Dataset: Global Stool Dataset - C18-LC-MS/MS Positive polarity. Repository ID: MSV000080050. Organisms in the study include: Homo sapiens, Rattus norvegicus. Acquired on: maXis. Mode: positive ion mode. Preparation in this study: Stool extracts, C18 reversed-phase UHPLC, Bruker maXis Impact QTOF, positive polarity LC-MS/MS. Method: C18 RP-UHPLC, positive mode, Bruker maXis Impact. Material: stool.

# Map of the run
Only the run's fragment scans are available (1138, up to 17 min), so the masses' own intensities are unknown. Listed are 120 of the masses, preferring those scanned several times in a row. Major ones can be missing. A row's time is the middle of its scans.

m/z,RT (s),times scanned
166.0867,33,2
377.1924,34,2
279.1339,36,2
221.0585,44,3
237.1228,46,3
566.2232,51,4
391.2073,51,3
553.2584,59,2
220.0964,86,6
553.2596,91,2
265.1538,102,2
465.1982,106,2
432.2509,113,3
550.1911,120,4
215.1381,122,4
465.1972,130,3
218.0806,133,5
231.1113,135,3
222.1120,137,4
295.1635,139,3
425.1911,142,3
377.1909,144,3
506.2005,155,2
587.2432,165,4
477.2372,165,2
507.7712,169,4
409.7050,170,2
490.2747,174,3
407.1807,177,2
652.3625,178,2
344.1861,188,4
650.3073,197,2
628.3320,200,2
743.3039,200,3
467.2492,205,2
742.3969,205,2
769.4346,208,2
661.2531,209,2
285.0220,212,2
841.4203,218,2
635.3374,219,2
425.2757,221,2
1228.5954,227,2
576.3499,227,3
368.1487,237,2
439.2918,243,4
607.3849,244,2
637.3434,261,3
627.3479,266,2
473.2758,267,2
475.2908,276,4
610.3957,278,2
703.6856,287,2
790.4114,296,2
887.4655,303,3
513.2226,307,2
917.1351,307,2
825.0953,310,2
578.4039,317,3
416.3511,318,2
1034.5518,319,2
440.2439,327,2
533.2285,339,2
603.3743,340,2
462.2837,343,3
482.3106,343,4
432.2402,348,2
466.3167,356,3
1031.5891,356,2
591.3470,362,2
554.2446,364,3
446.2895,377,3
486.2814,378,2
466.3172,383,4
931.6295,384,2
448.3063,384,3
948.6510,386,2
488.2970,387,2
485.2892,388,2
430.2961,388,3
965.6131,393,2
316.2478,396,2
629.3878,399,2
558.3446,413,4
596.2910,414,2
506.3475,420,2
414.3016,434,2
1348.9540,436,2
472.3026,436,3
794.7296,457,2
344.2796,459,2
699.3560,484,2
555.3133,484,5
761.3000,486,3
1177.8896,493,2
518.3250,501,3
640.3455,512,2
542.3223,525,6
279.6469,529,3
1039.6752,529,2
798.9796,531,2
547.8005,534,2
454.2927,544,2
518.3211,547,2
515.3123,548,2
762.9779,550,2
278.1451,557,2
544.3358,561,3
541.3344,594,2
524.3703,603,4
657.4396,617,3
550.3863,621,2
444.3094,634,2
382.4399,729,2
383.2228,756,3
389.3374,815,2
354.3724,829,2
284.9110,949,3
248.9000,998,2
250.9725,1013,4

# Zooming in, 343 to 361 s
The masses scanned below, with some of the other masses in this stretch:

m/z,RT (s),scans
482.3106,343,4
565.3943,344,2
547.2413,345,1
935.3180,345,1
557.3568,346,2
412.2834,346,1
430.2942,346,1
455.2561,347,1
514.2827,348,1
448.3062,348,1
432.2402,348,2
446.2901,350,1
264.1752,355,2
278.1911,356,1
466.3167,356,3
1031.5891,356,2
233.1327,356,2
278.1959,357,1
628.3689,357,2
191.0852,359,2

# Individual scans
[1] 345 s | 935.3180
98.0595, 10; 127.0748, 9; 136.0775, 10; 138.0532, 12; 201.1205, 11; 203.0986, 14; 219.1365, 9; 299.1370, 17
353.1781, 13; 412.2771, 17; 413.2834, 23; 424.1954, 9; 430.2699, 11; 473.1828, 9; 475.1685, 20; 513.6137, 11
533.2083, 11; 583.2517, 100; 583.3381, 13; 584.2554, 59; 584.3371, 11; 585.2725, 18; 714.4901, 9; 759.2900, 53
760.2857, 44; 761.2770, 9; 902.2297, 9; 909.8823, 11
Best ion formula, uncertain: C45H51N4O18+. Another ion of the same compound would help confirm this. Confidence 0.54.
Peak formulas, by exact mass: m/z 98.0595 C5H8NO+; m/z 127.0748 C7H11O2+; m/z 138.0532 C5H6N4O+•; m/z 219.1365 C14H19O2+; m/z 299.1370 C17H19N2O3+; m/z 424.1954 C21H30NO8+; m/z 584.3371 C37H46NO5+

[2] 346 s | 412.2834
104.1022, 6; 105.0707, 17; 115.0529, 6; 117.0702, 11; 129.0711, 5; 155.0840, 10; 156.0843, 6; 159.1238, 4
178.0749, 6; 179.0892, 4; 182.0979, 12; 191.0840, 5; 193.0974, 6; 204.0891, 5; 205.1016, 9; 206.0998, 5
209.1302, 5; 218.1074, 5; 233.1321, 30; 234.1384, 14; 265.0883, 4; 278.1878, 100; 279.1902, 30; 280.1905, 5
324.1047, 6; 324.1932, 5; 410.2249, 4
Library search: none. Formula: undetermined. By mass alone: 117.0702 C9H9+, 105.0707 C8H9+.

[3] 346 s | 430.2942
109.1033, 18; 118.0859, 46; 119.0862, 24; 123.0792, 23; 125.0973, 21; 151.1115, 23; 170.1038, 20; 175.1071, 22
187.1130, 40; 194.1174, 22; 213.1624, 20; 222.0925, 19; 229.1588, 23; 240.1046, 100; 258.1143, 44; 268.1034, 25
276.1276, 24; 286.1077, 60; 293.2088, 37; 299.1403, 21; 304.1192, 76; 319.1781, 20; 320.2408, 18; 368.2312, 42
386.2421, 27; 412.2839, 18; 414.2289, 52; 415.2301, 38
Best ion formula, uncertain: C26H40NO4+. This spectrum alone may not be enough to confirm it. Some main peaks are unassigned, so the spectrum may be mixed.

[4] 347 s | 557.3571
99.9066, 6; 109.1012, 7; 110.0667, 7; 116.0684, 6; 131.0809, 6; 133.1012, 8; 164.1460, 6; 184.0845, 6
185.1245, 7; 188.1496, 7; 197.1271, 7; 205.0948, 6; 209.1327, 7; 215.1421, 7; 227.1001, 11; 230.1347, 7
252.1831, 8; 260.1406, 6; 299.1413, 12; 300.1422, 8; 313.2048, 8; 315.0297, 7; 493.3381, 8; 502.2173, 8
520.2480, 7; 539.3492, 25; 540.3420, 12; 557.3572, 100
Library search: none. Formula: undetermined. Precursor loses CH2O2 + H2O to 493.3381. By mass alone: 133.1012 C10H13+, 131.0809 C5H11N2O2+, 109.1012 C8H13+.

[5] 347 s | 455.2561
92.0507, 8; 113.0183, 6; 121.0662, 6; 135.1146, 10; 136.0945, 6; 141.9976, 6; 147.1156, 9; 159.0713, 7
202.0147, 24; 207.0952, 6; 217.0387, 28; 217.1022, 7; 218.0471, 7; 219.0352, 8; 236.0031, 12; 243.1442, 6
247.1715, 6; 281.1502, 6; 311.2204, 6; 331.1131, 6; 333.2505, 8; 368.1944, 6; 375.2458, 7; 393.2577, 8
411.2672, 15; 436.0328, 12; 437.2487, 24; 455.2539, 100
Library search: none. Candidate ion formulas, none certain: C23H39N2O5S+ 0.18. Precursor loses CO2 to 411.2672.

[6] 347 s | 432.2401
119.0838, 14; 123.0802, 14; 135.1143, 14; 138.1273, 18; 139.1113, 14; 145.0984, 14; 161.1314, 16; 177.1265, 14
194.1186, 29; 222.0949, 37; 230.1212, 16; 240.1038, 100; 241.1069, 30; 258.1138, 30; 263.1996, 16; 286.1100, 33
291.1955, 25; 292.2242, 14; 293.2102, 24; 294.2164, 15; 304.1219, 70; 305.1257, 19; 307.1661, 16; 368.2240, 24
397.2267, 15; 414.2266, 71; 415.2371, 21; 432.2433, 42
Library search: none. Formula: undetermined. Precursor loses CH2O2 + H2O to 368.2240. By mass alone: 138.1273 C9H16N+.

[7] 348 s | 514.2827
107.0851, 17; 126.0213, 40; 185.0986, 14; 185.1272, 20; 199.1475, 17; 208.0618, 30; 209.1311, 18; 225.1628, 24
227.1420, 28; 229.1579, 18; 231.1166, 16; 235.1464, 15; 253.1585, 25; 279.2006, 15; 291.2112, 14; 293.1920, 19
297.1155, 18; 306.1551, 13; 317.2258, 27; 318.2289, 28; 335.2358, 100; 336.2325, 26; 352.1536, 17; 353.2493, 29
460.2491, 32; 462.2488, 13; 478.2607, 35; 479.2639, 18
Tentatively 7-oxo-taurodeoxycholate, CC(CCC(=O)NCCS(=O)(=O)O)C1CCC2C3C(=O)CC4CC(O)CCC4(C)C3CC(O)C12C (C26H43NO7S, [M+H]+). Confidence 0.63.
Candidates for C26H43NO7S [M+H]+, with the chance of each: 7-oxo-taurodeoxycholate, CC(CCC(=O)NCCS(=O)(=O)O)C1CCC2C3C(=O)CC4CC(O)CCC4(C)C3CC(O)C12C (63%); not listed (37%)
Peak formulas, by exact mass: m/z 107.0851 C8H11+; m/z 126.0213 C2H8NO3S+; m/z 185.0986 C10H17OS+; m/z 199.1475 C15H19+; m/z 209.1311 C16H17+; m/z 225.1628 C17H21+; m/z 227.1420 C16H19O+; m/z 229.1579 C16H21O+; m/z 231.1166 C18H15+; m/z 235.1464 C18H19+; m/z 253.1585 C18H21O+; m/z 279.2006 C17H29NS+•; m/z 293.1920 C18H29OS+; m/z 297.1155 C15H21O4S+; m/z 306.1551 C13H24NO7+; m/z 317.2258 C24H29+; m/z 318.2289 C16H32NO5+; m/z 335.2358 C24H31O+; m/z 460.2491 C26H38NO4S+ loss of 3 H2O; m/z 462.2488 C22H40NO7S+ loss of C4H4; m/z 478.2607 C26H40NO5S+ loss of 2 H2O

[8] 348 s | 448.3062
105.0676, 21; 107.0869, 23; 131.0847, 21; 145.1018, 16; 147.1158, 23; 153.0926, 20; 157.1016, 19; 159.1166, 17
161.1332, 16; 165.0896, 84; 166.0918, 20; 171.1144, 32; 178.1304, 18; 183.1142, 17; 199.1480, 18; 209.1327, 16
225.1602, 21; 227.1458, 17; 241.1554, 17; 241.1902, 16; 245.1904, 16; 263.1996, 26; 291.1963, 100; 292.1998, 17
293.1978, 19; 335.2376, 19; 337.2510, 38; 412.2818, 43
Composition C26H42NO5+; not identified further. Confidence 0.98.
Peak formulas, by exact mass: m/z 131.0847 C10H11+; m/z 145.1018 C11H13+; m/z 147.1158 C11H15+; m/z 157.1016 C12H13+; m/z 159.1166 C12H15+; m/z 161.1332 C12H17+; m/z 165.0896 C10H13O2+; m/z 199.1480 C15H19+; m/z 209.1327 C16H17+; m/z 245.1904 C17H25O+; m/z 263.1996 C17H27O2+; m/z 291.1963 C18H27O3+; m/z 293.1978 C17H27NO3+•; m/z 335.2376 C24H31O+; m/z 337.2510 C24H33O+; m/z 412.2818 C26H38NO3+ loss of 2 H2O

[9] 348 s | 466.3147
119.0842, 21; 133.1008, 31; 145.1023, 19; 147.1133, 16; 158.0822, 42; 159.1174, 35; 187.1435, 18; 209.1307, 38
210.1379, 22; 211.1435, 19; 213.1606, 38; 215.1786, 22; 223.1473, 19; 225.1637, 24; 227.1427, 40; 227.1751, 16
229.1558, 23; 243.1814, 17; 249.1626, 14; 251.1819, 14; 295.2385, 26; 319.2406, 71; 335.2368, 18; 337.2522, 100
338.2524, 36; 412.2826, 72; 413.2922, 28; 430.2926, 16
Level 3: C26H43NO6 | [M+H]+ | glycocholic acid or isomer | CC(CCC(=O)NCC(=O)O)C1CCC2C3C(O)CC4CC(O)CCC4(C)C3CC(O)C12C Ambiguous: glycohyocholic acid (CC(CCC(=O)NCC(=O)O)C1CCC2C3C(O)C(O)C4CC(O)CCC4(C)C3CCC12C) fits too.
Peak formulas, by exact mass: m/z 119.0842 C9H11+; m/z 133.1008 C10H13+; m/z 159.1174 C12H15+; m/z 209.1307 C16H17+; m/z 223.1473 C17H19+; m/z 225.1637 C17H21+; m/z 227.1427 C16H19O+; m/z 319.2406 C24H31+; m/z 337.2522 C24H33O+; m/z 338.2524 C16H36NO6+; m/z 412.2826 C26H38NO3+ loss of 3 H2O

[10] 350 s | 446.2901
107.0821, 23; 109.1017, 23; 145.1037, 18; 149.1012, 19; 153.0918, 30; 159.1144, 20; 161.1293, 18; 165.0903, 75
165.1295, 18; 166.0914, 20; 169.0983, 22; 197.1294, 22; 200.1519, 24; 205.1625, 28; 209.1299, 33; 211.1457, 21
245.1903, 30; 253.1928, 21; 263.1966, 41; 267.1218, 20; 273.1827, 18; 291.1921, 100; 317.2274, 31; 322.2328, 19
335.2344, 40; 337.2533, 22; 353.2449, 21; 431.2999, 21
Best ion formula, uncertain: C26H40NO5+. Some main peaks are unassigned, so the spectrum may be mixed.

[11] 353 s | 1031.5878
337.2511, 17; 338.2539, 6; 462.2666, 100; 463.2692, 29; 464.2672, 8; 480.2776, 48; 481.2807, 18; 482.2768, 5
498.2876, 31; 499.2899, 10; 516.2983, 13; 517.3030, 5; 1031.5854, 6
Composition C52H91N2O14S2+; not identified further. Confidence 1.00.

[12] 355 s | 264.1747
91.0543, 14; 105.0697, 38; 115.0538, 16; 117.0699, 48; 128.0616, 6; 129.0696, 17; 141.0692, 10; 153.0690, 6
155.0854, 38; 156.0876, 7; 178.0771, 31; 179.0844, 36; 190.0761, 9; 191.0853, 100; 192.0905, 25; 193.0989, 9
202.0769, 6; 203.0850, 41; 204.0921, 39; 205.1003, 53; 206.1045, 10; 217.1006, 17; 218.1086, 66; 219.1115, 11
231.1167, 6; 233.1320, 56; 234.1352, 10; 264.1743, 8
Composition C19H22N+; not identified further. Confidence 1.00. Class: Dibenzocycloheptenes.
Peak formulas, by exact mass: m/z 91.0543 C7H7+; m/z 105.0697 C8H9+; m/z 115.0538 C9H7+; m/z 117.0699 C9H9+; m/z 129.0696 C10H9+; m/z 141.0692 C11H9+; m/z 153.0690 C12H9+; m/z 155.0854 C12H11+; m/z 178.0771 C14H10+•; m/z 179.0844 C14H11+ loss of C5H11N; m/z 191.0853 C15H11+ loss of C4H11N; m/z 204.0921 C16H12+•; m/z 205.1003 C16H13+ loss of C3H9N; m/z 218.1086 C17H14+•; m/z 233.1320 C18H17+ loss of CH5N; m/z 264.1743 C19H22N+ precursor

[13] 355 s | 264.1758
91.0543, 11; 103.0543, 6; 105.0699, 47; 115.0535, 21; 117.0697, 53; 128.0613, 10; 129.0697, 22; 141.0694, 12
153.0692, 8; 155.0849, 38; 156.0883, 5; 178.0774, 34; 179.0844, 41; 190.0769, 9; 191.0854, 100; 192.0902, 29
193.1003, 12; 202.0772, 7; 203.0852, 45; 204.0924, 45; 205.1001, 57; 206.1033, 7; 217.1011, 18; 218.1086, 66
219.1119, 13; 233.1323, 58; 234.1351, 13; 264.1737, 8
Composition C19H22N+; not identified further. Confidence 1.00. Class: Dibenzocycloheptenes.
Peak formulas, by exact mass: m/z 91.0543 C7H7+; m/z 103.0543 C8H7+; m/z 105.0699 C8H9+; m/z 115.0535 C9H7+; m/z 117.0697 C9H9+; m/z 129.0697 C10H9+; m/z 141.0694 C11H9+; m/z 153.0692 C12H9+; m/z 155.0849 C12H11+; m/z 178.0774 C14H10+•; m/z 179.0844 C14H11+ loss of C5H11N; m/z 191.0854 C15H11+ loss of C4H11N; m/z 193.1003 C15H13+ loss of C4H9N; m/z 204.0924 C16H12+•; m/z 205.1001 C16H13+ loss of C3H9N; m/z 218.1086 C17H14+•; m/z 233.1323 C18H17+ loss of CH5N; m/z 264.1737 C19H22N+ precursor

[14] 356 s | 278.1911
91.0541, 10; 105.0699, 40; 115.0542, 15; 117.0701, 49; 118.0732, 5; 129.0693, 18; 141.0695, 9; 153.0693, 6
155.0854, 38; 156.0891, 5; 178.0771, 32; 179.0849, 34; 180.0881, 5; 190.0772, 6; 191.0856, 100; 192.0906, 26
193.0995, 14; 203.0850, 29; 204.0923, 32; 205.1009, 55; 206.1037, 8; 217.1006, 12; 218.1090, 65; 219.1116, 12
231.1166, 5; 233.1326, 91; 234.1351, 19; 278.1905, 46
Neutral formula C20H23N ([M+H]+); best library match Amitriptyline, SMILES CN(C)CCC=C1c2ccccc2CCc2ccccc21. Belongs to Dibenzocycloheptenes.
Peak formulas, by exact mass: m/z 91.0541 C7H7+ benzyl/tropylium; m/z 105.0699 C8H9+; m/z 115.0542 C9H7+; m/z 117.0701 C9H9+; m/z 129.0693 C10H9+; m/z 141.0695 C11H9+; m/z 155.0854 C12H11+; m/z 178.0771 C14H10+•; m/z 179.0849 C14H11+ loss of C6H13N; m/z 191.0856 C15H11+ loss of C5H13N; m/z 193.0995 C15H13+ loss of C5H11N; m/z 204.0923 C16H12+•; m/z 205.1009 C16H13+ from *C=C1c2ccccc2CCc2ccccc21; m/z 218.1090 C17H14+•; m/z 233.1326 C18H17+ loss of C2H7N; m/z 278.1905 C20H24N+ precursor

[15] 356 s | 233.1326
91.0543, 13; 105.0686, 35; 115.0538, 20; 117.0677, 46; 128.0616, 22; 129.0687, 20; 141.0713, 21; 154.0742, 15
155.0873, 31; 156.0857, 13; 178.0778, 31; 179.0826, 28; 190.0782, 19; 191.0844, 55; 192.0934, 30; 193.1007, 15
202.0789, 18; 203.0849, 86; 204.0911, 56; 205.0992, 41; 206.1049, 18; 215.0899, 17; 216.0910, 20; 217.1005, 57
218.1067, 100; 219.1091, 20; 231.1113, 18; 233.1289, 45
Composition C18H17+; not identified further.

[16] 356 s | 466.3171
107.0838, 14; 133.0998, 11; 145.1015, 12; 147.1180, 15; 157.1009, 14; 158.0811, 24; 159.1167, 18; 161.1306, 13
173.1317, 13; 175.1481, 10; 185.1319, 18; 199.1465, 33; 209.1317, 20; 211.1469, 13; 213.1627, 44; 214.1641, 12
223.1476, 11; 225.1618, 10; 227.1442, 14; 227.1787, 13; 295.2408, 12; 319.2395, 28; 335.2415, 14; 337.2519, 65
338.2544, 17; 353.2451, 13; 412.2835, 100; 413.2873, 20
Level 3: C26H43NO6 | [M+H]+ | glycocholic acid or isomer | CC(CCC(=O)NCC(=O)O)C1CCC2C3C(O)CC4CC(O)CCC4(C)C3CC(O)C12C Ambiguous: glycohyocholic acid (CC(CCC(=O)NCC(=O)O)C1CCC2C3C(O)C(O)C4CC(O)CCC4(C)C3CCC12C) fits too. (Lipids and lipid-like molecules > Steroids and steroid derivatives).
Peak formulas, by exact mass: m/z 133.0998 C10H13+; m/z 145.1015 C11H13+; m/z 157.1009 C12H13+; m/z 158.0811 C7H12NO3+; m/z 159.1167 C12H15+; m/z 175.1481 C13H19+; m/z 185.1319 C14H17+; m/z 199.1465 C15H19+; m/z 209.1317 C16H17+; m/z 211.1469 C16H19+; m/z 213.1627 C16H21+; m/z 223.1476 C17H19+; m/z 225.1618 C17H21+; m/z 227.1442 C16H19O+; m/z 227.1787 C17H23+; m/z 319.2395 C24H31+; m/z 337.2519 C24H33O+; m/z 412.2835 C26H38NO3+ loss of 3 H2O

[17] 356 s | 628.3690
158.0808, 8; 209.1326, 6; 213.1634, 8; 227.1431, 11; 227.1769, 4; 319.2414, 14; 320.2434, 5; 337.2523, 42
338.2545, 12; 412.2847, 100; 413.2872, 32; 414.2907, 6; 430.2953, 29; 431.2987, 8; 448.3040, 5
Ion C32H54NO11+, likely [M+H]+ of C32H53NO11; structure open.

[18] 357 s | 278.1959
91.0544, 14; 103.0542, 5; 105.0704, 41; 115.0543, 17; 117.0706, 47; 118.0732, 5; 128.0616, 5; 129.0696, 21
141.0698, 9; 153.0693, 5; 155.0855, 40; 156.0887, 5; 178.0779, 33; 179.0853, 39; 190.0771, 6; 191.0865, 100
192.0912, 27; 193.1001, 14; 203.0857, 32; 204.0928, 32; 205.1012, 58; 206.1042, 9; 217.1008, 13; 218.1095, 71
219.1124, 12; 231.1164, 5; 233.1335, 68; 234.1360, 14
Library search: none. Formula: undetermined. By mass alone: 117.0706 C9H9+, 105.0704 C8H9+, 91.0544 C7H7+.

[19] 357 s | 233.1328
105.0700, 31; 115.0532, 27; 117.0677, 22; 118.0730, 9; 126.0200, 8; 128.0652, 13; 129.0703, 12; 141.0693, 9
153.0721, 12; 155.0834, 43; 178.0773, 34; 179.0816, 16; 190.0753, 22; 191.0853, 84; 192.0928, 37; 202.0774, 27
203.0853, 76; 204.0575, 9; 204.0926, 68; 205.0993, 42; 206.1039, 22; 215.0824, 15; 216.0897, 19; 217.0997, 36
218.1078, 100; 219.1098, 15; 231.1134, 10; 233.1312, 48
Composition C18H17+; not identified further. Confidence 1.00. Class: Dibenzocycloheptenes.
Peak formulas, by exact mass: m/z 105.0700 C8H9+; m/z 115.0532 C9H7+; m/z 129.0703 C10H9+; m/z 141.0693 C11H9+ loss of C7H8; m/z 178.0773 C14H10+•; m/z 191.0853 C15H11+ loss of C3H6; m/z 192.0928 C15H12+•; m/z 203.0853 C16H11+ loss of C2H6; m/z 204.0926 C16H12+•; m/z 205.0993 C16H13+ loss of C2H4; m/z 217.0997 C17H13+ loss of CH4; m/z 218.1078 C17H14+•; m/z 233.1312 C18H17+ precursor

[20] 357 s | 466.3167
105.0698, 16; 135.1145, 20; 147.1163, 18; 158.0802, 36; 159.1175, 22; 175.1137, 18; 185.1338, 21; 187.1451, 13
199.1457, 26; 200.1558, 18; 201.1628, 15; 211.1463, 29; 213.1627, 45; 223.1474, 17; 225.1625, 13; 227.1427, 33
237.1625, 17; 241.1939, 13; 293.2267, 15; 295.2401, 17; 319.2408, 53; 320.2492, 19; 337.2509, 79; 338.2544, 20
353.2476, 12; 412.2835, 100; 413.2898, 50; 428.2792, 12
Tentative: glycocholic acid (C26H43NO6, [M+H]+), CC(CCC(=O)NCC(=O)O)C1CCC2C3C(O)CC4CC(O)CCC4(C)C3CC(O)C12C, or a close isomer. (Lipids and lipid-like molecules > Steroids and steroid derivatives).
Peak formulas, by exact mass: m/z 105.0698 C8H9+; m/z 147.1163 C11H15+; m/z 158.0802 C7H12NO3+; m/z 159.1175 C12H15+; m/z 201.1628 C15H21+; m/z 211.1463 C16H19+; m/z 213.1627 C16H21+; m/z 223.1474 C17H19+; m/z 225.1625 C17H21+; m/z 227.1427 C16H19O+; m/z 237.1625 C18H21+; m/z 241.1939 C18H25+; m/z 319.2408 C24H31+; m/z 320.2492 C24H32+•; m/z 337.2509 C24H33O+; m/z 412.2835 C26H38NO3+ loss of 3 H2O; m/z 413.2898 C23H41O6+ loss of C3H3N

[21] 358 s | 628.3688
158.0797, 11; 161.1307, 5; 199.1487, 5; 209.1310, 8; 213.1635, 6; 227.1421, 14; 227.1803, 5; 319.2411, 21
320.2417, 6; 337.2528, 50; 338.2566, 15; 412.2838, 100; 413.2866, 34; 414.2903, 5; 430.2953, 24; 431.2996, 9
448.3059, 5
Ion C32H54NO11+, likely [M+H]+ of C32H53NO11; structure open. Confidence 0.98. Class: Steroids and steroid derivatives.
Candidates for C32H53NO11 [M+H]+, with the chance of each: CC(CCC(=O)NCC(=O)O)C1CCC2C3C(O)CC4CC(OC5OC(CO)C(O)C(O)C5O)CCC4(C)C3CC(O)C12C (in silico) (18%); not listed (82%)
Peak formulas, by exact mass: m/z 158.0797 C7H12NO3+; m/z 199.1487 C15H19+; m/z 209.1310 C16H17+; m/z 213.1635 C16H21+; m/z 227.1421 C16H19O+; m/z 227.1803 C17H23+; m/z 319.2411 C24H31+; m/z 337.2528 C24H33O+; m/z 412.2838 C23H40O6+•; m/z 430.2953 C26H40NO4+; m/z 448.3059 C26H42NO5+

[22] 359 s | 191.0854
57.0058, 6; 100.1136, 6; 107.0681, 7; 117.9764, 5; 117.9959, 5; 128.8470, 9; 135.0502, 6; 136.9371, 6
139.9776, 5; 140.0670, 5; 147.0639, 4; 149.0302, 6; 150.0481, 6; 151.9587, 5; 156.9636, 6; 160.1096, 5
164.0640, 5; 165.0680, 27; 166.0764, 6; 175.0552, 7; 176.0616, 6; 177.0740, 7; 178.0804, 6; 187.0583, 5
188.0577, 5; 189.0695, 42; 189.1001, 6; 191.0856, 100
Best ion formula, uncertain: C15H11+.

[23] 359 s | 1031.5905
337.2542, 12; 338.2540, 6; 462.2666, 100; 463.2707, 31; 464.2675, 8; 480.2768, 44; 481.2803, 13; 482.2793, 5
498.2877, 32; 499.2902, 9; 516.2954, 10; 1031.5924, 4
Composition C52H91N2O14S2+; not identified further. Confidence 1.00. Class: Steroids and steroid derivatives.
Peak formulas, by exact mass: m/z 338.2540 C16H36NO6+; m/z 1031.5924 C52H91N2O14S2+ precursor

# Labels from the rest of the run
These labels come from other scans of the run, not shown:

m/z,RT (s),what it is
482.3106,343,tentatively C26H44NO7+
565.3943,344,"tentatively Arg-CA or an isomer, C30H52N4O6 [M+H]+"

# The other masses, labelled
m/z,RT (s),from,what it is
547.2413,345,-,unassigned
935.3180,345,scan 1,tentatively C45H51N4O18+
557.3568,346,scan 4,unassigned
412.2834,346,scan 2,unassigned
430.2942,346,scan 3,tentatively C26H40NO4+ (the spectrum may be mixed)
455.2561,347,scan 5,unassigned
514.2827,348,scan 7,"tentatively 7-oxo-taurodeoxycholate, C26H43NO7S [M+H]+"
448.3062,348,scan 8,C26H42NO5+
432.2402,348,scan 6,unassigned
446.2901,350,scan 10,tentatively C26H40NO5+ (the spectrum may be mixed)
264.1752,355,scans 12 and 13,C19H22N+
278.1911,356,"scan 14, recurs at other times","putatively Amitriptyline, C20H23N [M+H]+ (perhaps background, or a peak's tail)"
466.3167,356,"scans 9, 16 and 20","tentatively glycocholic acid or an isomer, C26H43NO6 [M+H]+"
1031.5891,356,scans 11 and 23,C52H91N2O14S2+
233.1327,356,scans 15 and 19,probably C18H17+
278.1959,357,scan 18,unassigned
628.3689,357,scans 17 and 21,probably C32H53NO11 [M+H]+
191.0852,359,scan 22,tentatively C15H11+